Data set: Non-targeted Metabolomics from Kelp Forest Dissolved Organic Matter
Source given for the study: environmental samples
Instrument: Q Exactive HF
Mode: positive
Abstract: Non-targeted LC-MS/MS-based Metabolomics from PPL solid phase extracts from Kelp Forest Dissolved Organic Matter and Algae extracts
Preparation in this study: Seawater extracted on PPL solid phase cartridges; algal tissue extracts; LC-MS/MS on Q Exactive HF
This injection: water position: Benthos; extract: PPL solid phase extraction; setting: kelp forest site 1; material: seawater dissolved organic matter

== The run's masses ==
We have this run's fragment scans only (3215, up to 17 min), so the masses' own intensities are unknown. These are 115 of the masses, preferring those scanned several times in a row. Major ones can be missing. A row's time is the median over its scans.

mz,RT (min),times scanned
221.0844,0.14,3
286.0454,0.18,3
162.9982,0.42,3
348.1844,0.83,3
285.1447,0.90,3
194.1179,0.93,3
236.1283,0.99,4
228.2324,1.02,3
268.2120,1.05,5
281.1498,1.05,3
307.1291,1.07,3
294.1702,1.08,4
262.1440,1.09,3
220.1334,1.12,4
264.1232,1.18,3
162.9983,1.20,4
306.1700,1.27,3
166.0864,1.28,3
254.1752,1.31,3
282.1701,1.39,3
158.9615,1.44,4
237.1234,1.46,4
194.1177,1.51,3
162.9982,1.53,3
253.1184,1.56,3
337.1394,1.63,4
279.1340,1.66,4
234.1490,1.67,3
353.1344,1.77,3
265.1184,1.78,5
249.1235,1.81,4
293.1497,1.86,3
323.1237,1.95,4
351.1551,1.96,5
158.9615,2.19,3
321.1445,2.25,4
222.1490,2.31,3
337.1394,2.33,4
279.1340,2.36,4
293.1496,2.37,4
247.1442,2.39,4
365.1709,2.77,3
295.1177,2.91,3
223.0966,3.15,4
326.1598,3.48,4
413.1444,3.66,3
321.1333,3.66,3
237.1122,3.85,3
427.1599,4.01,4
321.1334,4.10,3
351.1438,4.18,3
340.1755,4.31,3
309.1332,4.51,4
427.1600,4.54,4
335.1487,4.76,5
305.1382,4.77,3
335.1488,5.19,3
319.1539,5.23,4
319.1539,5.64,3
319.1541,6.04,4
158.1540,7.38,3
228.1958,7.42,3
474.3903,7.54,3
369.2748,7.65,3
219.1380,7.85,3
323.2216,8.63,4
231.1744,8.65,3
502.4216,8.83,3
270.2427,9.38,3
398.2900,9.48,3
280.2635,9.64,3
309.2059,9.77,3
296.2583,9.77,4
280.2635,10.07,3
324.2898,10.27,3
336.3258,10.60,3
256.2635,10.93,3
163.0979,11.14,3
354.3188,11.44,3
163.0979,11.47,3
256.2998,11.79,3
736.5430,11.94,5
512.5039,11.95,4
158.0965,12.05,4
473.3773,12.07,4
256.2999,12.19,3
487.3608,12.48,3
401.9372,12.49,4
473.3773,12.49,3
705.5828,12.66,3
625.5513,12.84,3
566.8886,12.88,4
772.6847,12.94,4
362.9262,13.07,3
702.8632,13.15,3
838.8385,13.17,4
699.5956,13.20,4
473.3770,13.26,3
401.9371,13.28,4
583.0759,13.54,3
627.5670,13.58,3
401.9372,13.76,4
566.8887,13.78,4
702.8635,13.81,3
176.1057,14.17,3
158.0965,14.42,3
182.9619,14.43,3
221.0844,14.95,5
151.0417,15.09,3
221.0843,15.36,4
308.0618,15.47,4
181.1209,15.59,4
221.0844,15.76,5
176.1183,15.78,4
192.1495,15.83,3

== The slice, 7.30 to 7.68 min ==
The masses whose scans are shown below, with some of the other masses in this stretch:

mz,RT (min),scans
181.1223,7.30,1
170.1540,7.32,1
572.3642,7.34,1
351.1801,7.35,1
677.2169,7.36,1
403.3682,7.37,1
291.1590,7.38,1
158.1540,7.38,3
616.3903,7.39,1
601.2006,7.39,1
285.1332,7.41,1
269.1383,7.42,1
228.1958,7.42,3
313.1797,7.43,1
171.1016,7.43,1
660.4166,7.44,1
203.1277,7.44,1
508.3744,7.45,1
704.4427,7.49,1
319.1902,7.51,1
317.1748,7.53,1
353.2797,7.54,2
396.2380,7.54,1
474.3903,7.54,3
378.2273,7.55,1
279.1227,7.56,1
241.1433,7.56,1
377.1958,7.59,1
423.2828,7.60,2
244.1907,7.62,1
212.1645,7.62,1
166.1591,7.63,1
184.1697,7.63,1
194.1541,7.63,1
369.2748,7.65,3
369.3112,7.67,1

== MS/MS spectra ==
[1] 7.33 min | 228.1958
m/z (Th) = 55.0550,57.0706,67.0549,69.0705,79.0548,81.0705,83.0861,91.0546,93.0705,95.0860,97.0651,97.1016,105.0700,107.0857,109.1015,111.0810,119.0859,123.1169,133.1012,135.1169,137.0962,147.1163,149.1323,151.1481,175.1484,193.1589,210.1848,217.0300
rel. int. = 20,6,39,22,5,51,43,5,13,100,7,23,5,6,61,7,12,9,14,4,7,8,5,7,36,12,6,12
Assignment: The ion is C13H26NO2+. Estimated probability 1.00. Class: Fatty Acyls.
Peaks:
55.0550 C4H7+
57.0706 C4H9+
67.0549 C5H7+
69.0705 C5H9+
79.0548 C6H7+
81.0705 C6H9+
83.0861 C6H11+
91.0546 C7H7+
93.0705 C7H9+
95.0860 C7H11+
97.0651 C6H9O+
97.1016 C7H13+
105.0700 C8H9+
107.0857 C8H11+
109.1015 C8H13+
111.0810 C7H11O+
119.0859 C9H11+
123.1169 C9H15+
133.1012 C10H13+
135.1169 C10H15+
149.1323 C11H17+
151.1481 C11H19+ (C2H7NO2 lost)
175.1484 C13H19+ (2 H2O + NH3 lost)
193.1589 C13H21O+ (H2O + NH3 lost)

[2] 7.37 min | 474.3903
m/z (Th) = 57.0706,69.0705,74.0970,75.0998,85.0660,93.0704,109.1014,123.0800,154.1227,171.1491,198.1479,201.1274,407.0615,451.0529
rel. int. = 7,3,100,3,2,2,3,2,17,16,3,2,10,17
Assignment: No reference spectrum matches. Tentative formulas, best first: C25H52N3O5+ 0.38. Low-mass fragments fit 154.1227 C9H16NO+, 74.0970 C4H12N+.

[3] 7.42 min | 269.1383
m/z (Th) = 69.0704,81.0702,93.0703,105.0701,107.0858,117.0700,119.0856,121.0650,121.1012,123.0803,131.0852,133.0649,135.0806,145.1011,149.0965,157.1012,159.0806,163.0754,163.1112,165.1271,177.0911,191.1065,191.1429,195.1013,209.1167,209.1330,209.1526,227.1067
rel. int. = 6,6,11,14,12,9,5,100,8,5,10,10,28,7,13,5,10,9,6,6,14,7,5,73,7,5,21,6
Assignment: Ion C14H21O5+, likely [M+H]+ of C14H20O5; structure open. Estimated probability 0.90.
Peaks:
69.0704 C5H9+
81.0702 C6H9+
93.0703 C7H9+
105.0701 C8H9+
107.0858 C8H11+
117.0700 C9H9+
119.0856 C9H11+
121.0650 C8H9O+
121.1012 C9H13+
123.0803 C8H11O+
131.0852 C10H11+
133.0649 C9H9O+
135.0806 C9H11O+
145.1011 C11H13+
149.0965 C10H13O+
157.1012 C12H13+
159.0806 C11H11O+
163.0754 C10H11O2+
163.1112 C11H15O+
165.1271 C11H17O+
177.0911 C11H13O2+ (C3H8O3 lost)
191.1065 C12H15O2+ (C2H6O3 lost)
191.1429 C13H19O+ (CH2O4 lost)
195.1013 C11H15O3+ (C3H6O2 lost)

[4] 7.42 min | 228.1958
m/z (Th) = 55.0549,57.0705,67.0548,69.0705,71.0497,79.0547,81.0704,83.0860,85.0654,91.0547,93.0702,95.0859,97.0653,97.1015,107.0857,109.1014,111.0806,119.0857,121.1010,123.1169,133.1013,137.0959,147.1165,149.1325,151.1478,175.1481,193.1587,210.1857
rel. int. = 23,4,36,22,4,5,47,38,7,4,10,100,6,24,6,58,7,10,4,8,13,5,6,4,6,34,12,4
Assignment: The ion is C13H26NO2+. Estimated probability 1.00. Class: Fatty Acyls.
Peaks:
55.0549 C4H7+
57.0705 C4H9+
67.0548 C5H7+
69.0705 C5H9+
71.0497 C4H7O+
79.0547 C6H7+
81.0704 C6H9+
83.0860 C6H11+
85.0654 C5H9O+
91.0547 C7H7+
93.0702 C7H9+
95.0859 C7H11+
97.0653 C6H9O+
97.1015 C7H13+
107.0857 C8H11+
109.1014 C8H13+
111.0806 C7H11O+
119.0857 C9H11+
121.1010 C9H13+
123.1169 C9H15+
133.1013 C10H13+
147.1165 C11H15+
149.1325 C11H17+
151.1478 C11H19+ (C2H7NO2 lost)
175.1481 C13H19+ (2 H2O + NH3 lost)
193.1587 C13H21O+ (H2O + NH3 lost)
210.1857 C13H24NO+ (H2O lost)

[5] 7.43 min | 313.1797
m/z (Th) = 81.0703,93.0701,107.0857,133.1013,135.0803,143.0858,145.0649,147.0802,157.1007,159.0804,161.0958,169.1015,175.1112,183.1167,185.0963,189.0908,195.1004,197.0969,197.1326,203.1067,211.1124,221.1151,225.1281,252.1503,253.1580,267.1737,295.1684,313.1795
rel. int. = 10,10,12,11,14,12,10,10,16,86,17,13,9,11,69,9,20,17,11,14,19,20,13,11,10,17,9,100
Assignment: The ion is C20H25O3+. Estimated probability 1.00.
Peaks:
81.0703 C6H9+
93.0701 C7H9+
107.0857 C8H11+
133.1013 C10H13+
135.0803 C9H11O+
143.0858 C11H11+
145.0649 C10H9O+
147.0802 C10H11O+
157.1007 C12H13+
159.0804 C11H11O+
161.0958 C11H13O+
169.1015 C13H13+
183.1167 C14H15+
185.0963 C13H13O+
189.0908 C12H13O2+
197.0969 C14H13O+
197.1326 C15H17+
203.1067 C13H15O2+
211.1124 C15H15O+
225.1281 C16H17O+ (C4H8O2 lost)
313.1795 C20H25O3+ precursor

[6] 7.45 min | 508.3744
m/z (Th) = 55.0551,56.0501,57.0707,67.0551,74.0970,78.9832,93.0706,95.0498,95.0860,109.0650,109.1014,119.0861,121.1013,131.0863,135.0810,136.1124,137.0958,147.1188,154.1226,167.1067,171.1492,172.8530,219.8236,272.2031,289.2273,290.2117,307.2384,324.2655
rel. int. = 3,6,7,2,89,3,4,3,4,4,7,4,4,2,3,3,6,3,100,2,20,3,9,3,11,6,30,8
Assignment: Ion C28H50N3O5+, likely [M+H]+ of C28H49N3O5; structure open. Estimated probability 0.81.
Peaks:
56.0501 C3H6N+
57.0707 C4H9+
74.0970 C4H12N+
95.0860 C7H11+
109.0650 C7H9O+
109.1014 C8H13+
121.1013 C9H13+
137.0958 C9H13O+
154.1226 C9H16NO+
171.1492 C9H19N2O+
289.2273 C18H29N2O+
290.2117 C18H28NO2+
307.2384 C18H31N2O2+
324.2655 C18H34N3O2+

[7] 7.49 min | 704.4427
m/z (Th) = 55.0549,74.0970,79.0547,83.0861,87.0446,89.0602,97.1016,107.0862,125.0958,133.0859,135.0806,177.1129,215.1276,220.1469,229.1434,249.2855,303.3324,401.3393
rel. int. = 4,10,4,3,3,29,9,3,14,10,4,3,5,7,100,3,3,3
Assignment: Ion C32H66NO15+, likely [M+NH4]+ of C32H62O15; structure open. Estimated probability 0.97.
Peaks:
89.0602 C4H9O2+
97.1016 C7H13+
125.0958 C8H13O+
133.0859 C6H13O3+
135.0806 C9H11O+
215.1276 C11H19O4+
229.1434 C12H21O4+
Structure candidates for C32H62O15 [M+NH4]+, most likely first:
COC(=O)CCCCCCCC(=O)OCCOCCOCCOCCOCCOCCOCCOCCOCCOCCOCCO (in silico) (0.16)
other (0.84)

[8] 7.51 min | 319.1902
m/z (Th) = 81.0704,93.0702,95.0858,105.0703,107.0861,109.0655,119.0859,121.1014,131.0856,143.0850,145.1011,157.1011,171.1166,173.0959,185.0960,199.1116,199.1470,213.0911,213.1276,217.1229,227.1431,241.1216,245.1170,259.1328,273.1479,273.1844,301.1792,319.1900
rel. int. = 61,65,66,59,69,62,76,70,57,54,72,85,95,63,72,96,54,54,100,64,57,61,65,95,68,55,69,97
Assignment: The ion is C19H27O4+. Estimated probability 1.00.
Peaks:
81.0704 C6H9+
93.0702 C7H9+
95.0858 C7H11+
105.0703 C8H9+
107.0861 C8H11+
109.0655 C7H9O+
119.0859 C9H11+
121.1014 C9H13+
131.0856 C10H11+
143.0850 C11H11+
145.1011 C11H13+
157.1011 C12H13+
171.1166 C13H15+
173.0959 C12H13O+
185.0960 C13H13O+
199.1116 C14H15O+
213.1276 C15H17O+
217.1229 C14H17O2+
227.1431 C16H19O+ (C3H8O3 lost)
245.1170 C15H17O3+ (C4H10O lost)
259.1328 C16H19O3+ (C3H8O lost)
319.1900 C19H27O4+ precursor

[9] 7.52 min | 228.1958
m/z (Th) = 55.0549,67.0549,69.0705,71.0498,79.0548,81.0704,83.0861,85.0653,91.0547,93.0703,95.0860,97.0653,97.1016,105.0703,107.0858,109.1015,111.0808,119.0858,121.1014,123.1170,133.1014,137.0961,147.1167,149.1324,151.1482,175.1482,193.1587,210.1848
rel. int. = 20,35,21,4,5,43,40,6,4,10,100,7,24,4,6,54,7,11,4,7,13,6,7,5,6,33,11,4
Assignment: The ion is C13H26NO2+. Estimated probability 1.00. Class: Fatty Acyls.
Peaks:
55.0549 C4H7+
67.0549 C5H7+
69.0705 C5H9+
71.0498 C4H7O+
79.0548 C6H7+
81.0704 C6H9+
83.0861 C6H11+
85.0653 C5H9O+
93.0703 C7H9+
95.0860 C7H11+
97.0653 C6H9O+
97.1016 C7H13+
105.0703 C8H9+
107.0858 C8H11+
109.1015 C8H13+
111.0808 C7H11O+
119.0858 C9H11+
123.1170 C9H15+
133.1014 C10H13+
147.1167 C11H15+
149.1324 C11H17+
151.1482 C11H19+ (C2H7NO2 lost)
175.1482 C13H19+ (2 H2O + NH3 lost)
193.1587 C13H21O+ (H2O + NH3 lost)

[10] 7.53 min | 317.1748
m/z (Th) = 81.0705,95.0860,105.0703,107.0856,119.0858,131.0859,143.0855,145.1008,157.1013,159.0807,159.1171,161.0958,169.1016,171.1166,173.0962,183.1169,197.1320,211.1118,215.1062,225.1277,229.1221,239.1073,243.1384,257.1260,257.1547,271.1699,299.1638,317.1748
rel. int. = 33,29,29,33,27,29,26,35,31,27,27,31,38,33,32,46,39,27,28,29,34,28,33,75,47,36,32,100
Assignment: The ion is C19H25O4+. Estimated probability 1.00.
Peaks:
81.0705 C6H9+
95.0860 C7H11+
105.0703 C8H9+
107.0856 C8H11+
119.0858 C9H11+
131.0859 C10H11+
143.0855 C11H11+
145.1008 C11H13+
157.1013 C12H13+
159.0807 C11H11O+
159.1171 C12H15+
161.0958 C11H13O+
169.1016 C13H13+
171.1166 C13H15+
173.0962 C12H13O+
183.1169 C14H15+
211.1118 C15H15O+
225.1277 C16H17O+ (C3H8O3 lost)
229.1221 C15H17O2+ (C4H8O2 lost)
239.1073 C16H15O2+
243.1384 C16H19O2+ (C3H6O2 lost)
257.1547 C17H21O2+ (C2H4O2 lost)
271.1699 C18H23O2+ (CH2O2 lost)
317.1748 C19H25O4+ precursor

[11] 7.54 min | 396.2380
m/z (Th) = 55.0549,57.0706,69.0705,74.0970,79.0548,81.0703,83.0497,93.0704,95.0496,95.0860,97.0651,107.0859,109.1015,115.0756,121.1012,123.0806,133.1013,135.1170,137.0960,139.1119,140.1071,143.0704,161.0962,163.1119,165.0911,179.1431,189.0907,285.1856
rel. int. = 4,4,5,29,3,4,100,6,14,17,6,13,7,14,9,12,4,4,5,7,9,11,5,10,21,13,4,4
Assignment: The ion is C21H34NO6+. Estimated probability 1.00.
Peaks:
55.0549 C4H7+
57.0706 C4H9+
69.0705 C5H9+
74.0970 C4H12N+
83.0497 C5H7O+
93.0704 C7H9+
95.0496 C6H7O+
95.0860 C7H11+
97.0651 C6H9O+
107.0859 C8H11+
109.1015 C8H13+
115.0756 C6H11O2+
121.1012 C9H13+
123.0806 C8H11O+
133.1013 C10H13+
137.0960 C9H13O+
139.1119 C9H15O+
140.1071 C8H14NO+
143.0704 C7H11O3+
161.0962 C11H13O+
163.1119 C11H15O+
165.0911 C10H13O2+
179.1431 C12H19O+

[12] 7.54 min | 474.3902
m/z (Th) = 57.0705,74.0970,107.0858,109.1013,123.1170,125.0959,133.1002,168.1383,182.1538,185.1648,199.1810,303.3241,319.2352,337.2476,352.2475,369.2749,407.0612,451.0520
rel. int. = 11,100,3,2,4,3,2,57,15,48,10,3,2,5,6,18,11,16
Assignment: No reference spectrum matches. No formula scored well. Low-mass fragments fit 74.0970 C4H12N+, 57.0705 C4H9+.

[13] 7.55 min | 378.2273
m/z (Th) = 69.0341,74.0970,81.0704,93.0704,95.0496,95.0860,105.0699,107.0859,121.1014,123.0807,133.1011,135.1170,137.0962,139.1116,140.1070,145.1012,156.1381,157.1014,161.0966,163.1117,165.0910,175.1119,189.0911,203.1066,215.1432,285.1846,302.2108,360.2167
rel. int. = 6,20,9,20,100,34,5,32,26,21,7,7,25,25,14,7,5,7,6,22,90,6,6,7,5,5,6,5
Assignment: The ion is C21H32NO5+. Estimated probability 0.97.
Peaks:
69.0341 C4H5O+
74.0970 C4H12N+
81.0704 C6H9+
93.0704 C7H9+
95.0496 C6H7O+
95.0860 C7H11+
105.0699 C8H9+
107.0859 C8H11+
121.1014 C9H13+
123.0807 C8H11O+
133.1011 C10H13+
135.1170 C10H15+
137.0962 C9H13O+
139.1116 C9H15O+
140.1070 C8H14NO+
145.1012 C11H13+
156.1381 C9H18NO+
157.1014 C12H13+
161.0966 C11H13O+
163.1117 C11H15O+
165.0910 C10H13O2+
175.1119 C12H15O+
189.0911 C12H13O2+
203.1066 C13H15O2+
215.1432 C15H19O+

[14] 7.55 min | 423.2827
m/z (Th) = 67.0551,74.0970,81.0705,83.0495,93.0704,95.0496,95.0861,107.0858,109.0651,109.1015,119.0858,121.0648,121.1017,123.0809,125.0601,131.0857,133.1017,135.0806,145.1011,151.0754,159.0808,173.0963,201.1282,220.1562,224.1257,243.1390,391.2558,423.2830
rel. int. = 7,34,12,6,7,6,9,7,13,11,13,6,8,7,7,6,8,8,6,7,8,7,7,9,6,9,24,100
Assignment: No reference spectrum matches. No formula scored well. Low-mass fragments fit 135.0806 C9H11O+, 133.1017 C10H13+, 131.0857 C10H11+, 125.0601 C7H9O2+, 123.0809 C8H11O+, 121.1017 C9H13+, 121.0648 C8H9O+, 119.0858 C9H11+, 109.1015 C8H13+, 109.0651 C7H9O+, 107.0858 C8H11+, 95.0861 C7H11+, 95.0496 C6H7O+, 93.0704 C7H9+, 83.0495 C5H7O+, 81.0705 C6H9+, 74.0970 C4H12N+.

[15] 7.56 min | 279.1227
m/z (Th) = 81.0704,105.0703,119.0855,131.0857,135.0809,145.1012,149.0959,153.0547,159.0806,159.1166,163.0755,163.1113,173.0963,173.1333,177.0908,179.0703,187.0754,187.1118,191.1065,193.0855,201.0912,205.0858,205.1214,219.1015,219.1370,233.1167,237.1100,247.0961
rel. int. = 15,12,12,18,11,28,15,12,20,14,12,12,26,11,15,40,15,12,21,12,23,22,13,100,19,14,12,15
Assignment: The ion is C15H19O5+. Estimated probability 0.99.
Peaks:
81.0704 C6H9+
105.0703 C8H9+
119.0855 C9H11+
131.0857 C10H11+
135.0809 C9H11O+
145.1012 C11H13+
149.0959 C10H13O+
153.0547 C8H9O3+
159.0806 C11H11O+
159.1166 C12H15+
163.0755 C10H11O2+
163.1113 C11H15O+
173.0963 C12H13O+
173.1333 C13H17+
177.0908 C11H13O2+
179.0703 C10H11O3+
187.0754 C12H11O2+ (C3H8O3 lost)
187.1118 C13H15O+ (C2H4O4 lost)
191.1065 C12H15O2+ (C3H4O3 lost)
193.0855 C11H13O3+ (C4H6O2 lost)
201.0912 C13H13O2+ (C2H6O3 lost)
205.0858 C12H13O3+ (C3H6O2 lost)
219.1015 C13H15O3+ (C2H4O2 lost)
Structure candidates, most likely first:
CC1C(O)C2OC2C2=CC(=O)C3(CC21C)OC3(C)C=O as [M+H]+ (0.07)
COC1C2CC34CCCC5CC(=O)OC1C53OC(C)(O2)O4 as [M+H-H2O]+ (0.04)
CC1=C2C(=O)OCC2(C)C23CCC(C)C2(CC(=O)O3)O1 as [M+H]+ (0.03)
other (0.86)

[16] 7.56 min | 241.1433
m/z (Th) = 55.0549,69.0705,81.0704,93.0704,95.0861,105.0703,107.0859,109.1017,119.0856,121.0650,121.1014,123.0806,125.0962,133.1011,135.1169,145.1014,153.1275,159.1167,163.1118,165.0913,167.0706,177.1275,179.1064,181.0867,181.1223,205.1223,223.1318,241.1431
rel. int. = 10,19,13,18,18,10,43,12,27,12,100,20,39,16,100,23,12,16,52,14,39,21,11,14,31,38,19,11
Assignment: Ion C13H21O4+, likely [M+H]+ of C13H20O4; structure open. Estimated probability 0.95.
Peaks:
55.0549 C4H7+
69.0705 C5H9+
81.0704 C6H9+
93.0704 C7H9+
95.0861 C7H11+
105.0703 C8H9+
107.0859 C8H11+
109.1017 C8H13+
119.0856 C9H11+
121.0650 C8H9O+
121.1014 C9H13+
123.0806 C8H11O+
125.0962 C8H13O+
133.1011 C10H13+
135.1169 C10H15+
145.1014 C11H13+
153.1275 C10H17O+ (C3H4O3 lost)
159.1167 C12H15+
163.1118 C11H15O+ (C2H6O3 lost)
165.0913 C10H13O2+ (C3H8O2 lost)
167.0706 C9H11O3+ (C4H10O lost)
177.1275 C12H17O+ (CH2O2 + H2O lost)
179.1064 C11H15O2+ (C2H6O2 lost)
181.0867 C10H13O3+ (C3H8O lost)
181.1223 C11H17O2+ (C2H4O2 lost)
205.1223 C13H17O2+ (2 H2O lost)
241.1431 C13H21O4+ precursor

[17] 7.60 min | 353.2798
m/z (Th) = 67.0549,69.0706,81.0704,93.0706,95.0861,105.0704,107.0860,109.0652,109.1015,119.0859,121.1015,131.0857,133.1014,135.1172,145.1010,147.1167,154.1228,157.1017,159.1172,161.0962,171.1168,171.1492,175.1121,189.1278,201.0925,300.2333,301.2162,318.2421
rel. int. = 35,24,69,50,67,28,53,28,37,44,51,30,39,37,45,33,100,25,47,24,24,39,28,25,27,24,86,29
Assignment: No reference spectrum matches. Tentative formulas, best first: C20H37N2O3+ 0.46. Low-mass fragments fit 161.0962 C11H13O+, 154.1228 C9H16NO+, 135.1172 C10H15+, 133.1014 C10H13+, 131.0857 C10H11+, 121.1015 C9H13+, 119.0859 C9H11+, 109.1015 C8H13+, 109.0652 C7H9O+, 107.0860 C8H11+, 105.0704 C8H9+, 95.0861 C7H11+, 93.0706 C7H9+, 81.0704 C6H9+, 67.0549 C5H7+.

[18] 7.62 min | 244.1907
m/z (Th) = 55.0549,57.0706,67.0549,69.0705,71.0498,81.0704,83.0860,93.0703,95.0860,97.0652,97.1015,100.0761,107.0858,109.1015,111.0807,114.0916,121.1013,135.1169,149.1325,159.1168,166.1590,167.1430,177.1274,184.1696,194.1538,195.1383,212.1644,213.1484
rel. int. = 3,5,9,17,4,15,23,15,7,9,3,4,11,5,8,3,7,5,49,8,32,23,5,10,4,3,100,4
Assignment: Ion C13H26NO3+, likely [M+H]+ of C13H25NO3; structure open. Estimated probability 0.98.
Peaks:
57.0706 C4H9+
67.0549 C5H7+
69.0705 C5H9+
81.0704 C6H9+
83.0860 C6H11+
93.0703 C7H9+
95.0860 C7H11+
97.0652 C6H9O+
107.0858 C8H11+
109.1015 C8H13+
111.0807 C7H11O+
121.1013 C9H13+
135.1169 C10H15+
149.1325 C11H17+
159.1168 C12H15+
166.1590 C11H20N+ (C2H6O3 lost)
167.1430 C11H19O+ (C2H7NO2 lost)
177.1274 C12H17O+
184.1696 C11H22NO+ (C2H4O2 lost)
194.1538 C12H20NO+
212.1644 C12H22NO2+ (CH4O lost)

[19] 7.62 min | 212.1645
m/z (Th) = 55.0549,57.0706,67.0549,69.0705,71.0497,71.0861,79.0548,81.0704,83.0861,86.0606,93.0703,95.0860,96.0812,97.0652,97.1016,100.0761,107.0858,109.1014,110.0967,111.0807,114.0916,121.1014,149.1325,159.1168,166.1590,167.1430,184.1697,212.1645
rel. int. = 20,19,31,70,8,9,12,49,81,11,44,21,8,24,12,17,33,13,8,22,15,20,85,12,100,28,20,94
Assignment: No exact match. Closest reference: Dodecanedioic acid, O=C(O)CCCCCCCCCCC(=O)O ([M+H-H2O]+ 213.1485), shifted by -0.9840 (+HN -O). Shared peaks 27, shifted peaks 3. Ion formula C12H22NO2+. Suggests O replaced by NH (such as acid to amide). Treat the relationship as a lead only.
Peaks:
55.0549 C4H7+
57.0706 C4H9+
67.0549 C5H7+
69.0705 C5H9+
71.0497 C4H7O+
71.0861 C5H11+
79.0548 C6H7+
81.0704 C6H9+
83.0861 C6H11+
93.0703 C7H9+
95.0860 C7H11+
96.0812 C6H10N+
97.0652 C6H9O+
97.1016 C7H13+
107.0858 C8H11+
109.1014 C8H13+
110.0967 C7H12N+
111.0807 C7H11O+
114.0916 C6H12NO+ (C6H10O lost)
121.1014 C9H13+ (C3H9NO2 lost)
149.1325 C11H17+ (CH5NO2 lost)
159.1168 C12H15+ (2 H2O + NH3 lost)
166.1590 C11H20N+ (CH2O2 lost)
167.1430 C11H19O+ (CH3NO lost)
212.1645 C12H22NO2+ precursor

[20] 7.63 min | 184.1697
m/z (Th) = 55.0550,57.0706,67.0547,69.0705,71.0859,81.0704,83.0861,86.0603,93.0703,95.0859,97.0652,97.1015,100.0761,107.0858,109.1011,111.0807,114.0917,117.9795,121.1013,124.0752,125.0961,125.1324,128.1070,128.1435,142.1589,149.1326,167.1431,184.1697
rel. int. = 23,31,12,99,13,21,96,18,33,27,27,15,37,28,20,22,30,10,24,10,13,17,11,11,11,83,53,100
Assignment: The ion is C11H22NO+. Estimated probability 0.99.
Peaks:
55.0550 C4H7+
57.0706 C4H9+
67.0547 C5H7+
69.0705 C5H9+
71.0859 C5H11+
81.0704 C6H9+
83.0861 C6H11+
86.0603 C4H8NO+ (C7H14 lost)
93.0703 C7H9+
95.0859 C7H11+ (C4H11NO lost)
97.0652 C6H9O+ (C5H13N lost)
97.1015 C7H13+ (C4H9NO lost)
100.0761 C5H10NO+ (C6H12 lost)
107.0858 C8H11+
109.1011 C8H13+ (C3H9NO lost)
111.0807 C7H11O+ (C4H11N lost)
114.0917 C6H12NO+ (C5H10 lost)
121.1013 C9H13+
125.0961 C8H13O+ (C3H9N lost)
125.1324 C9H17+ (C2H5NO lost)
128.1070 C7H14NO+ (C4H8 lost)
128.1435 C8H18N+ (C3H4O lost)
142.1589 C9H20N+ (C2H2O lost)
149.1326 C11H17+ (H2O + NH3 lost)
167.1431 C11H19O+ (NH3 lost)
184.1697 C11H22NO+ precursor

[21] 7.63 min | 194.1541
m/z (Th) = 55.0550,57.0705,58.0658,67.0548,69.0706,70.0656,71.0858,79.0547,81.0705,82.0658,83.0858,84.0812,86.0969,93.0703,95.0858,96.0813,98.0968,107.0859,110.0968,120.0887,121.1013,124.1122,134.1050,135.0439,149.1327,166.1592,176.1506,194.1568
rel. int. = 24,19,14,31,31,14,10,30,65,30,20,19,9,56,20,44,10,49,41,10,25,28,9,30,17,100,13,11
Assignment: The ion is C12H20NO+. Estimated probability 1.00.
Peaks:
55.0550 C4H7+
57.0705 C4H9+
58.0658 C3H8N+
67.0548 C5H7+
69.0706 C5H9+
70.0656 C4H8N+
71.0858 C5H11+
79.0547 C6H7+
81.0705 C6H9+
82.0658 C5H8N+
83.0858 C6H11+
84.0812 C5H10N+
86.0969 C5H12N+
93.0703 C7H9+
95.0858 C7H11+ (C5H9NO lost)
96.0813 C6H10N+ (C6H10O lost)
98.0968 C6H12N+ (C6H8O lost)
107.0859 C8H11+ (C4H9NO lost)
110.0968 C7H12N+ (C5H8O lost)
121.1013 C9H13+ (C3H7NO lost)
124.1122 C8H14N+ (C4H6O lost)
149.1327 C11H17+ (CH3NO lost)
166.1592 C11H20N+ (CO lost)
194.1568 C12H20NO+ precursor

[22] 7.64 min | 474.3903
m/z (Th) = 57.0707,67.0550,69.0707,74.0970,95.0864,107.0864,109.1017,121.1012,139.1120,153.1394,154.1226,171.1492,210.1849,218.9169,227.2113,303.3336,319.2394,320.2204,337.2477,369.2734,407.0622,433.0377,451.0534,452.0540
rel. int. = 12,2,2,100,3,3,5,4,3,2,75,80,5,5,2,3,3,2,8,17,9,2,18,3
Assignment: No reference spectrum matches. Tentative formulas, best first: C25H52N3O5+ 0.41. Low-mass fragments fit 171.1492 C9H19N2O+, 154.1226 C9H16NO+, 74.0970 C4H12N+.

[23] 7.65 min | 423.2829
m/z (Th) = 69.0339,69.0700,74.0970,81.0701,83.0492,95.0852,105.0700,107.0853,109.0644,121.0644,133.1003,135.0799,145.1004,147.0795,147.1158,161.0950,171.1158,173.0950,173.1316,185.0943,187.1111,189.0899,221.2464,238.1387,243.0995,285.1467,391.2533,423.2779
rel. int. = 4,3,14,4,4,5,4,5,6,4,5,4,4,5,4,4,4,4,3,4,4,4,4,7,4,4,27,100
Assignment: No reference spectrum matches. No formula scored well. Low-mass fragments fit 105.0700 C8H9+, 83.0492 C5H7O+, 81.0701 C6H9+, 74.0970 C4H12N+, 69.0700 C5H9+, 69.0339 C4H5O+.

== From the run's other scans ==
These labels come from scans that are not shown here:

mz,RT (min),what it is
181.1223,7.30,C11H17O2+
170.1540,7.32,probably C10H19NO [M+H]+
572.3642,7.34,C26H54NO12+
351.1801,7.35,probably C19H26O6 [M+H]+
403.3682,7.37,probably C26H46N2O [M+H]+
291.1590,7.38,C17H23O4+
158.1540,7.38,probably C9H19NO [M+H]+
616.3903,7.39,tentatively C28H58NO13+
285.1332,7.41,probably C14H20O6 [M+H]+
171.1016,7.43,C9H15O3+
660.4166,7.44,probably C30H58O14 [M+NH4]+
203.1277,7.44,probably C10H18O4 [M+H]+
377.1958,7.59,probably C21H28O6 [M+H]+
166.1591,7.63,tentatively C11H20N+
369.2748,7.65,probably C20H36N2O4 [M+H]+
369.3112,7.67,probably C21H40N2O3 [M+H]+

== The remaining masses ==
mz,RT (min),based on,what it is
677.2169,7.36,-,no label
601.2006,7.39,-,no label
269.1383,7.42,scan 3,probably C14H20O5 [M+H]+
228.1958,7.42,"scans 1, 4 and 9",C13H26NO2+
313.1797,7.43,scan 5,C20H25O3+
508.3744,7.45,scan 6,probably C28H49N3O5 [M+H]+
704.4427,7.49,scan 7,probably C32H62O15 [M+NH4]+
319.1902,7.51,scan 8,C19H27O4+
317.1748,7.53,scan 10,C19H25O4+
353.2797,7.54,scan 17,no label
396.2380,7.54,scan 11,C21H34NO6+
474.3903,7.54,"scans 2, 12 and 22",no label
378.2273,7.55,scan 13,C21H32NO5+
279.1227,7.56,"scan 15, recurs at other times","C15H19O5+ (perhaps background, or a peak's tail)"
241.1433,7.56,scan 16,probably C13H20O4 [M+H]+
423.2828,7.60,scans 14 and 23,no label
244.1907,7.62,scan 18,probably C13H25NO3 [M+H]+
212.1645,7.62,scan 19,C12H22NO2+
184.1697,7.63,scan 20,C11H22NO+
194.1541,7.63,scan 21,C12H20NO+